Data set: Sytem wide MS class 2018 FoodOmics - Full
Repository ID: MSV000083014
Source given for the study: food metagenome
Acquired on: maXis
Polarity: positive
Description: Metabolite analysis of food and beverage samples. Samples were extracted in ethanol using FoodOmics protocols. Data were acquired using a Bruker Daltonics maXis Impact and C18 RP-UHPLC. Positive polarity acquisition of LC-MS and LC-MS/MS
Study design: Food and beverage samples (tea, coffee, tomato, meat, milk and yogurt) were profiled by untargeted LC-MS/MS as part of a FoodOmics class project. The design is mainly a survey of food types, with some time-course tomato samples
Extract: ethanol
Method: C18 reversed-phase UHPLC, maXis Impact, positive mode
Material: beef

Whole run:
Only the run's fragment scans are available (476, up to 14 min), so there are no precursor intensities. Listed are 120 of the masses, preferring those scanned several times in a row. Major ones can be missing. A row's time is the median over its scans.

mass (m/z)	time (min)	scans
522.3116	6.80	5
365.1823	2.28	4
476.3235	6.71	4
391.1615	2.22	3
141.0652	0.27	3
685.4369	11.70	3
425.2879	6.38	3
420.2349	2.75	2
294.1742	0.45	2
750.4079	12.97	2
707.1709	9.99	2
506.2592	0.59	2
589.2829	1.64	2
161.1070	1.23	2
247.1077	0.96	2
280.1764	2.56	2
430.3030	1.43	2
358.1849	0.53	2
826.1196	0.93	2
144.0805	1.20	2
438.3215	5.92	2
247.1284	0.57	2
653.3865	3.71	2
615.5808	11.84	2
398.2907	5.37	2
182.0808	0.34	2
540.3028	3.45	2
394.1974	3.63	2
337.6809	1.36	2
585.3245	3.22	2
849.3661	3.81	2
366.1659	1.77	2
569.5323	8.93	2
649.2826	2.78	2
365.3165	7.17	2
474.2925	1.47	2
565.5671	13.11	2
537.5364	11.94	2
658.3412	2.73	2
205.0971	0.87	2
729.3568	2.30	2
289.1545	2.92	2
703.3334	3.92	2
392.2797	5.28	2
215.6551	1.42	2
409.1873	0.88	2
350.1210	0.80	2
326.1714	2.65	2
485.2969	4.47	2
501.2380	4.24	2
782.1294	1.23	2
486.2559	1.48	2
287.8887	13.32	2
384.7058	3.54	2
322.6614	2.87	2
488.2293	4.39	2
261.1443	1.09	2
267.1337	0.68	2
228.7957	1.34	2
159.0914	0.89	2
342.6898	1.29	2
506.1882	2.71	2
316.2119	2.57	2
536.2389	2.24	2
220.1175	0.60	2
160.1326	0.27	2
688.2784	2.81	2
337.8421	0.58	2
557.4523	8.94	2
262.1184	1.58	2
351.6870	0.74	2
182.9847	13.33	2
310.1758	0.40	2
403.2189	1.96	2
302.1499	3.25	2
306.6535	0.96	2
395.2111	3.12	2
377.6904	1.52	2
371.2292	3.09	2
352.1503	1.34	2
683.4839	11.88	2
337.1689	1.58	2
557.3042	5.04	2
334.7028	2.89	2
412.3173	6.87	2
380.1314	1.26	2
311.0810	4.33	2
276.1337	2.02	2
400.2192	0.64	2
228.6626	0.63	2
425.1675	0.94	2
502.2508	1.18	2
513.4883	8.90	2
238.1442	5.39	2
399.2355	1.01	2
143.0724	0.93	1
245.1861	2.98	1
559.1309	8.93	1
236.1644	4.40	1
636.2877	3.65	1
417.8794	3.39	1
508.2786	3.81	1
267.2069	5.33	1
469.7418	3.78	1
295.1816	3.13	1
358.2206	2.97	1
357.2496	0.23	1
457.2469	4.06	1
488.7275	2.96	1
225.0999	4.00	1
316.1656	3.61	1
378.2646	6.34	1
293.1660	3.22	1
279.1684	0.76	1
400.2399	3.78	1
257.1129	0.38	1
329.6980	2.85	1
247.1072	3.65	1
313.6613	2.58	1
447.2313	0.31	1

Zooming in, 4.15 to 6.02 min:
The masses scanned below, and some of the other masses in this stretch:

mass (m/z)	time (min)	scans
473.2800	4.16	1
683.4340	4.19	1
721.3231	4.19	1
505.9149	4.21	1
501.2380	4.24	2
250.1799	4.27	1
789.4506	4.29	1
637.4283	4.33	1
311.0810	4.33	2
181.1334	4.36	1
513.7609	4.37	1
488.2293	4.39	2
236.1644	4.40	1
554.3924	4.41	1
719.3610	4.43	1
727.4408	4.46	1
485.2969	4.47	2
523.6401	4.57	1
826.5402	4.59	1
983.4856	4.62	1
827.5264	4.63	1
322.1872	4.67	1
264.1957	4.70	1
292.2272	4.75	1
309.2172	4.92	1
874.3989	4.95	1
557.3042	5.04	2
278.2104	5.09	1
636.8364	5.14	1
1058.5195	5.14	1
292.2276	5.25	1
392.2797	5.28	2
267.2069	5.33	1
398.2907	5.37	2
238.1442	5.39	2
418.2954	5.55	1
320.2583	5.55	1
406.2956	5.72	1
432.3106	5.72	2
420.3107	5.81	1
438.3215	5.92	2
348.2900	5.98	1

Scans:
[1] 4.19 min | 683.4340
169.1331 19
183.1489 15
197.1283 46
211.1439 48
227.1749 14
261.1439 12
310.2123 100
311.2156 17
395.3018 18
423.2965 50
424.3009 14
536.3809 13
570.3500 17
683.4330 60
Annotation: Likely formula C33H58N6O9 ([M+H]+, ion C33H59N6O9+). Class: Polypeptides.
Peaks: 683.4330 C33H59N6O9+ precursor; 310.2123 C16H28N3O3+; 227.1749 C12H23N2O2+; 211.1439 C11H19N2O2+; 197.1283 C10H17N2O2+; 183.1489 C10H19N2O+; 169.1331 C9H17N2O+

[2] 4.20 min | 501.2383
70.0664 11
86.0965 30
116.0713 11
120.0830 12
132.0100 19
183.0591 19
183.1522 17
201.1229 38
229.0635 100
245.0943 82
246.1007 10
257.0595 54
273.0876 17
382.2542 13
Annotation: Small ions: 116.0713 C5H10NO2+, 86.0965 C5H12N+. Commonly read as 86.0965 (leucine or isoleucine immonium), though other structures fit. No formula scored well. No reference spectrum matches.

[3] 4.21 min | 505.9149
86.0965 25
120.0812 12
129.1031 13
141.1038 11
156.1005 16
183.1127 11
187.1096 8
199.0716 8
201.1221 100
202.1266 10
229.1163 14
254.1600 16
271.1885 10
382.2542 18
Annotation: Small ions: 120.0812 C8H10N+, 86.0965 C5H12N+. Commonly read as 86.0965 (leucine or isoleucine immonium), though other structures fit. No formula scored well. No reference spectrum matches.

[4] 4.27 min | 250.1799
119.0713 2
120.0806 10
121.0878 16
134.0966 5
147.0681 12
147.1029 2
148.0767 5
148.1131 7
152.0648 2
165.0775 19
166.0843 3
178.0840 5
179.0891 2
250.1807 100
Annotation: Likely formula C15H23NO2 ([M+H]+, ion C15H24NO2+). Class: Pyridines and derivatives.
Peaks: 250.1807 C15H24NO2+ precursor; 165.0775 C9H11NO2+•; 147.0681 C9H9NO+•; 134.0966 C9H12N+; 121.0878 C8H11N+•; 120.0806 C8H10N+

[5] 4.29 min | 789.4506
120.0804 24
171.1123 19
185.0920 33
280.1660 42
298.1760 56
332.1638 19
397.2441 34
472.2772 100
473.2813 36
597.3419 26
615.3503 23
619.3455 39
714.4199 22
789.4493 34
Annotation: Likely formula C38H60N8O10 ([M+H]+, ion C38H61N8O10+). Class: Polypeptides.
Peaks: 789.4493 C38H61N8O10+ precursor; 714.4199 C36H56N7O8+; 280.1660 C14H22N3O3+; 185.0920 C8H13N2O3+; 171.1123 C8H15N2O2+; 120.0804 C8H10N+

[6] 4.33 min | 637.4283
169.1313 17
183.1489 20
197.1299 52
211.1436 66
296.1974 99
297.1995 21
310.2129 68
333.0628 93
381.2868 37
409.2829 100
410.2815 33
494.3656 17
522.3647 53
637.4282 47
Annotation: Likely formula C32H56N6O7 ([M+H]+, ion C32H57N6O7+). Class: Polypeptides.
Peaks: 637.4282 C32H57N6O7+ precursor; 522.3647 C27H48N5O5+; 409.2829 C21H37N4O4+; 310.2129 C16H28N3O3+; 211.1436 C11H19N2O2+; 183.1489 C10H19N2O+

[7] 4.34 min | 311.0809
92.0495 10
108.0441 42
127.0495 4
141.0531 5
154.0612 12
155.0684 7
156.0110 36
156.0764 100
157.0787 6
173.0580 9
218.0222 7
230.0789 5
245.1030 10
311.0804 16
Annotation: [M+H]+ of C12H14N4O4S, probably Sulfadimethoxine, COc1cc(NS(=O)(=O)c2ccc(N)cc2)nc(OC)n1. Class: Benzene and substituted derivatives.
Candidates for C12H14N4O4S [M+H]+, with the chance of each: Sulfadimethoxine, COc1cc(NS(=O)(=O)c2ccc(N)cc2)nc(OC)n1, p=79%; sulphamoprine, COc1cc(OC)nc(NS(=O)(=O)c2ccc(N)cc2)n1, p=9%; Sulfadoxine, COc1ncnc(NS(=O)(=O)c2ccc(N)cc2)c1OC, p=5%; none of these, p=7%
Peaks: 311.0804 C12H15N4O4S+ precursor; 245.1030 C12H13N4O2+; 218.0222 C6H8N3O4S+ (*S(=O)(=O)Nc1cc(OC)nc(OC)n1); 156.0764 C6H10N3O2+ (*Nc1cc(OC)nc(OC)n1); 156.0110 C6H6NO2S+ (*S(=O)(=O)c1ccc(N)cc1); 154.0612 C6H8N3O2+ (*Nc1cc(OC)nc(OC)n1); 108.0441 C6H6NO+; 92.0495 C6H6N+ (*c1ccc(N)cc1)

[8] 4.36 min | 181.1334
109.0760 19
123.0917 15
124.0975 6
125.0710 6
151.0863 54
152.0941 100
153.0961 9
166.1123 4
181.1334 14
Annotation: Likely formula C10H16N2O ([M+H]+, ion C10H17N2O+). Class: Diazines.
Candidates for C10H16N2O [M+H]+, with the chance of each: 5-sec-Butyl-3-methoxy-2-methylpyrazine, CCC(C)c1cnc(C)c(OC)n1, p=10%; CCc1ncc(C(C)CC)[nH]c1=O (in silico), p=3%; none of these, p=87%
Peaks: 181.1334 C10H17N2O+ precursor; 152.0941 C8H12N2O+•; 151.0863 C8H11N2O+; 125.0710 C6H9N2O+; 123.0917 C7H11N2+; 109.0760 C6H9N2+

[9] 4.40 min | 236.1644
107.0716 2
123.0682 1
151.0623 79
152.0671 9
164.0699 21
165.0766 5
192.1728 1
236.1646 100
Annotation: Likely formula C14H21NO2 ([M+H]+, ion C14H22NO2+).
Candidates for C14H21NO2 [M+H]+, with the chance of each: Padimate A, CCCCCOC(=O)c1ccc(N(C)C)cc1, p=13%; none of these, p=87%
Peaks: 236.1646 C14H22NO2+ precursor; 164.0699 C9H10NO2+; 151.0623 C8H9NO2+•

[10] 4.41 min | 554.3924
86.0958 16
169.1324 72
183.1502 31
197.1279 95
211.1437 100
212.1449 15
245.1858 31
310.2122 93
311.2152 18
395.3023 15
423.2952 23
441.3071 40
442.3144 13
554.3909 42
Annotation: Likely formula C28H51N5O6 ([M+H]+, ion C28H52N5O6+). Class: Polypeptides.
Peaks: 554.3909 C28H52N5O6+ precursor; 423.2952 C22H39N4O4+; 310.2122 C16H28N3O3+; 245.1858 C12H25N2O3+; 211.1437 C11H19N2O2+; 197.1279 C10H17N2O2+; 169.1324 C9H17N2O+; 86.0958 C5H12N+

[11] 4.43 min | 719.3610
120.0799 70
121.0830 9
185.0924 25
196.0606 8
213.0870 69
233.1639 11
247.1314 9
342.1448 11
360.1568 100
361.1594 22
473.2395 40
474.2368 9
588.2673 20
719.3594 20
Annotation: Likely formula C34H50N6O11 ([M+H]+, ion C34H51N6O11+). Class: Polypeptides.
Peaks: 719.3594 C34H51N6O11+ precursor; 342.1448 C18H20N3O4+; 247.1314 C15H19O3+; 233.1639 C14H21N2O+; 185.0924 C8H13N2O3+; 120.0799 C8H10N+

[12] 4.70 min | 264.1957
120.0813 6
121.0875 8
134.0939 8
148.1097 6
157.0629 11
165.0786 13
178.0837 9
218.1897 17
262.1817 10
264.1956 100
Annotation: Likely formula C16H25NO2 ([M+H]+, ion C16H26NO2+).

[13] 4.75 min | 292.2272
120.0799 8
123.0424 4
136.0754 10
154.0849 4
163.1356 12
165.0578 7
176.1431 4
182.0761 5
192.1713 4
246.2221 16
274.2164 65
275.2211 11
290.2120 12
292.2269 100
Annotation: Likely formula C18H29NO2 ([M+H]+, ion C18H30NO2+).
Peaks: 292.2269 C18H30NO2+ precursor; 274.2164 C18H28NO+; 246.2221 C17H28N+; 176.1431 C12H18N+; 163.1356 C11H17N+•; 154.0849 C8H12NO2+; 136.0754 C8H10NO+; 120.0799 C8H10N+

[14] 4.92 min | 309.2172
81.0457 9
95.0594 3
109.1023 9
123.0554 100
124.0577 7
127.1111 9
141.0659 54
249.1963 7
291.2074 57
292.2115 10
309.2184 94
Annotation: Likely formula C17H28N2O3 ([M+H]+, ion C17H29N2O3+).
Peaks: 309.2184 C17H29N2O3+ precursor; 291.2074 C17H27N2O2+; 249.1963 C15H25N2O+; 141.0659 C6H9N2O2+; 127.1111 C8H15O+; 123.0554 C6H7N2O+; 81.0457 C4H5N2+

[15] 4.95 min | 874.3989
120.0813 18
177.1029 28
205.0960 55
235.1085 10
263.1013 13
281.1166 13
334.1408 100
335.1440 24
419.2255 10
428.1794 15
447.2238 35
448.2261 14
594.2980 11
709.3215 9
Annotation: Likely formula C44H55N7O12 ([M+H]+, ion C44H56N7O12+). Class: Carboxylic acids and derivatives.
Candidates for C44H55N7O12 [M+H]+, with the chance of each: CCC(C)C(NC(=O)C(CCC(=O)O)NC(=O)C(Cc1ccccc1)NC(=O)CN)C(=O)NC(Cc1ccccc1)C(=O)NC(CC(=O)O)C(=O)NC(Cc1ccccc1)C(=O)O (in silico), p=16%; none of these, p=84%
Peaks: 281.1166 C18H17O3+; 263.1013 C13H15N2O4+; 235.1085 C12H15N2O3+; 205.0960 C11H13N2O2+; 177.1029 C10H13N2O+; 120.0813 C8H10N+

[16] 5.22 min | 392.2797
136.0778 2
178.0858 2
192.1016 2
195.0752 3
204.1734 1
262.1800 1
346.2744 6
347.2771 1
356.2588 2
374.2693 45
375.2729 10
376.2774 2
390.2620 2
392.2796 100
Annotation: Ion formula C23H38NO4+; adduct and structure open.
Peaks: 392.2796 C23H38NO4+ precursor; 374.2693 C23H36NO3+; 356.2588 C23H34NO2+; 346.2744 C22H36NO2+; 192.1016 C11H14NO2+

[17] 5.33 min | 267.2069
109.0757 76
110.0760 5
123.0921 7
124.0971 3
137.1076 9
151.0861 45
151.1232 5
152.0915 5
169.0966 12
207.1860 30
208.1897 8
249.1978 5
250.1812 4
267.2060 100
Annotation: Ion formula C15H27N2O2+; adduct and structure open.
Peaks: 267.2060 C15H27N2O2+ precursor; 250.1812 C15H24NO2+; 207.1860 C13H23N2+; 169.0966 C8H13N2O2+; 151.1232 C9H15N2+; 151.0861 C8H11N2O+; 137.1076 C8H13N2+; 123.0921 C7H11N2+; 109.0757 C6H9N2+

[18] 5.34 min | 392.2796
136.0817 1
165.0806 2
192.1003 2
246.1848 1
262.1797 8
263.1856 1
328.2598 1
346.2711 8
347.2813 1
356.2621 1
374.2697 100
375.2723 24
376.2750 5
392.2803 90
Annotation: Ion formula C23H38NO4+; adduct and structure open.
Peaks: 392.2803 C23H38NO4+ precursor; 374.2697 C23H36NO3+; 346.2711 C22H36NO2+; 262.1797 C16H24NO2+

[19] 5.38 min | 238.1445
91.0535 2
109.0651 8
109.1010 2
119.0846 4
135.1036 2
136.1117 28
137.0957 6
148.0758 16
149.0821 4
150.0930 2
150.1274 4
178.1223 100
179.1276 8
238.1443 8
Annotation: Likely formula C13H19NO3 ([M+H]+, ion C13H20NO3+).
Peaks: 238.1443 C13H20NO3+ precursor; 178.1223 C11H16NO+; 150.1274 C10H16N+; 148.0758 C9H10NO+; 137.0957 C9H13O+; 136.1117 C9H14N+; 109.0651 C7H9O+

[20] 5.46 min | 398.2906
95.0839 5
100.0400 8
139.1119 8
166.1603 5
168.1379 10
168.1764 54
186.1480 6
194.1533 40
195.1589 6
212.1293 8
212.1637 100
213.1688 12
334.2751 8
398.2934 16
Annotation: Best ion formula, uncertain: C22H40NO5+.
Peaks: 398.2934 C22H40NO5+ precursor; 334.2751 C21H36NO2+; 212.1637 C12H22NO2+; 194.1533 C12H20NO+; 186.1480 C10H20NO2+; 168.1379 C10H18NO+; 139.1119 C9H15O+; 100.0400 C4H6NO2+

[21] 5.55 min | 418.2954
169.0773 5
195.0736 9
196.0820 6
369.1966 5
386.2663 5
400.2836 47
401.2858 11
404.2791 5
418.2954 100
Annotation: Best ion formula, uncertain: C25H40NO4+.
Candidates for C25H39NO4 [M+H]+, with the chance of each: COC1CC(=O)C23C(=O)NC(CC(C)C)C2C(C)C(C)=CC3C=C(C)CCCC1O, p=30%; CC(=O)C1CCC2C3CCC4CC(O)C(N5CCOCC5)CC4(C)C3C(=O)CC12C, p=4%; 19,20-dihydrophomacin C, CC1=CC2C=C(C)C(C)C3C(CC(C)C)NC(=O)C23C(=O)CCC(O)CC(CO)C1, p=4%; none of these, p=62%
Peaks: 418.2954 C25H40NO4+ precursor; 404.2791 C24H38NO4+; 400.2836 C25H38NO3+; 386.2663 C24H36NO3+

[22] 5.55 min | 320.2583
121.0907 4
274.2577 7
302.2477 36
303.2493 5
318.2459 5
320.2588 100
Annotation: Mass differences fit H2O to 302.2477. Tentative formulas, best first: C20H34NO2+, score 0.83. If right, neutral C20H33NO2, [M+H]+. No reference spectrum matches.

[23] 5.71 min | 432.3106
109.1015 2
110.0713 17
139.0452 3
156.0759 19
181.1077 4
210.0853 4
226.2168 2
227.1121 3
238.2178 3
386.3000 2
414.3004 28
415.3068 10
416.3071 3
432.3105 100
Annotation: Ion formula C26H42NO4+; adduct and structure open.
Peaks: 432.3105 C26H42NO4+ precursor; 414.3004 C26H40NO3+; 226.2168 C14H28NO+; 109.1015 C8H13+

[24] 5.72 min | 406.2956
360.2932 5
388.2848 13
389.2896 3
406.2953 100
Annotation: Best ion formula, uncertain: C24H40NO4+.
Candidates for C24H39NO4 [M+H]+, with the chance of each: CC(CC1CCCCC1)C(O)C=CC1C(O)CC2C1CC1CCCC(C(=O)O)N12, p=7%; CCCC1CC(C)C(C(O)C=CC2C(O)CC3C2CC2CCCC(C(=O)O)N23)C1, p=4%; 4-(hexadecylamino)phthalic acid, CCCCCCCCCCCCCCCCNc1ccc(C(=O)O)c(C(=O)O)c1, p=4%; CCCC1CCC(C(O)C=CC2C(O)CC3C2CC2CCCC(C(=O)O)N23)CC1, p=4%; none of these, p=81%
Peaks: 406.2953 C24H40NO4+ precursor; 388.2848 C24H38NO3+

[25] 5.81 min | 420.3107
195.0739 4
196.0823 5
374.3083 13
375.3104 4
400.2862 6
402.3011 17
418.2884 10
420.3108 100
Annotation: Ion formula C25H42NO4+; adduct and structure open.

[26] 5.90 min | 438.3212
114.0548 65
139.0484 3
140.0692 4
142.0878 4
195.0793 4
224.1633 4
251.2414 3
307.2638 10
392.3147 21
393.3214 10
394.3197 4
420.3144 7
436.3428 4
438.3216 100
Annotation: Formula only (level 4): C25H43NO5, [M+H]+.
Peaks: 438.3216 C25H44NO5+ precursor; 393.3214 C24H43NO3+•; 392.3147 C24H42NO3+; 307.2638 C20H35O2+; 224.1633 C13H22NO2+; 195.0793 C14H11O+; 140.0692 C7H10NO2+; 114.0548 C5H8NO2+

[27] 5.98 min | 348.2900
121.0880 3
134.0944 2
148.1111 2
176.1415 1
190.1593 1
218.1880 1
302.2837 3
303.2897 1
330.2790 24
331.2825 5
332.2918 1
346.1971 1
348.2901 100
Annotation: Ion formula C22H38NO2+; adduct and structure open.
Peaks: 348.2901 C22H38NO2+ precursor; 330.2790 C22H36NO+; 302.2837 C21H36N+; 148.1111 C10H14N+; 121.0880 C8H11N+•

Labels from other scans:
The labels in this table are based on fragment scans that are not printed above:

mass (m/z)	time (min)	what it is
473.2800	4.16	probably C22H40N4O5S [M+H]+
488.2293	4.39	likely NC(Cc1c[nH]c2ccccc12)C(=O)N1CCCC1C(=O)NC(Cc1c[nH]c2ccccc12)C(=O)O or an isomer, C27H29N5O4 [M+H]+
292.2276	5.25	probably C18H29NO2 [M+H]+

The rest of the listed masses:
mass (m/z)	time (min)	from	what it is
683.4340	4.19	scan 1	probably C33H58N6O9 [M+H]+
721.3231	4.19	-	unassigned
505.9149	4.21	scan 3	unassigned
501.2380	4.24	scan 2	unassigned
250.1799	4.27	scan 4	probably C15H23NO2 [M+H]+
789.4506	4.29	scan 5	probably C38H60N8O10 [M+H]+
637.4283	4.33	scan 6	probably C32H56N6O7 [M+H]+
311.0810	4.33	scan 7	likely Sulfadimethoxine, C12H14N4O4S [M+H]+, often an added standard
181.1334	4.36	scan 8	probably C10H16N2O [M+H]+
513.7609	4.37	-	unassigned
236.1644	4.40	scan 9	probably C14H21NO2 [M+H]+
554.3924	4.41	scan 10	probably C28H51N5O6 [M+H]+
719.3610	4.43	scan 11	probably C34H50N6O11 [M+H]+
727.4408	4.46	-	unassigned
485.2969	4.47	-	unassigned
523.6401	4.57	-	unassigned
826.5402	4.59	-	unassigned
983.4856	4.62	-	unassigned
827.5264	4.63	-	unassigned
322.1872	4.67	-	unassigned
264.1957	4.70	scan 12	probably C16H25NO2 [M+H]+
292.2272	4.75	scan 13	probably C18H29NO2 [M+H]+
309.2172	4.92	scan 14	probably C17H28N2O3 [M+H]+
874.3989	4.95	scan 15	probably C44H55N7O12 [M+H]+
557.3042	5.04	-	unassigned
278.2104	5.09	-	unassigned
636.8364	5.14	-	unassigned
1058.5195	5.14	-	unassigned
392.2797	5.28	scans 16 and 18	C23H38NO4+
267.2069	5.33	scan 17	C15H27N2O2+
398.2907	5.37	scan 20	tentatively C22H40NO5+
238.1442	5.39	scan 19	probably C13H19NO3 [M+H]+
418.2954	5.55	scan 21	tentatively C25H40NO4+
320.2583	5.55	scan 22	unassigned
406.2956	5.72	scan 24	tentatively C24H40NO4+
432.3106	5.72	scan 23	C26H42NO4+
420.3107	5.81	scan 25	probably C25H42NO4+
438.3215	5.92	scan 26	probably C25H43NO5 [M+H]+
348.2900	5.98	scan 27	C22H38NO2+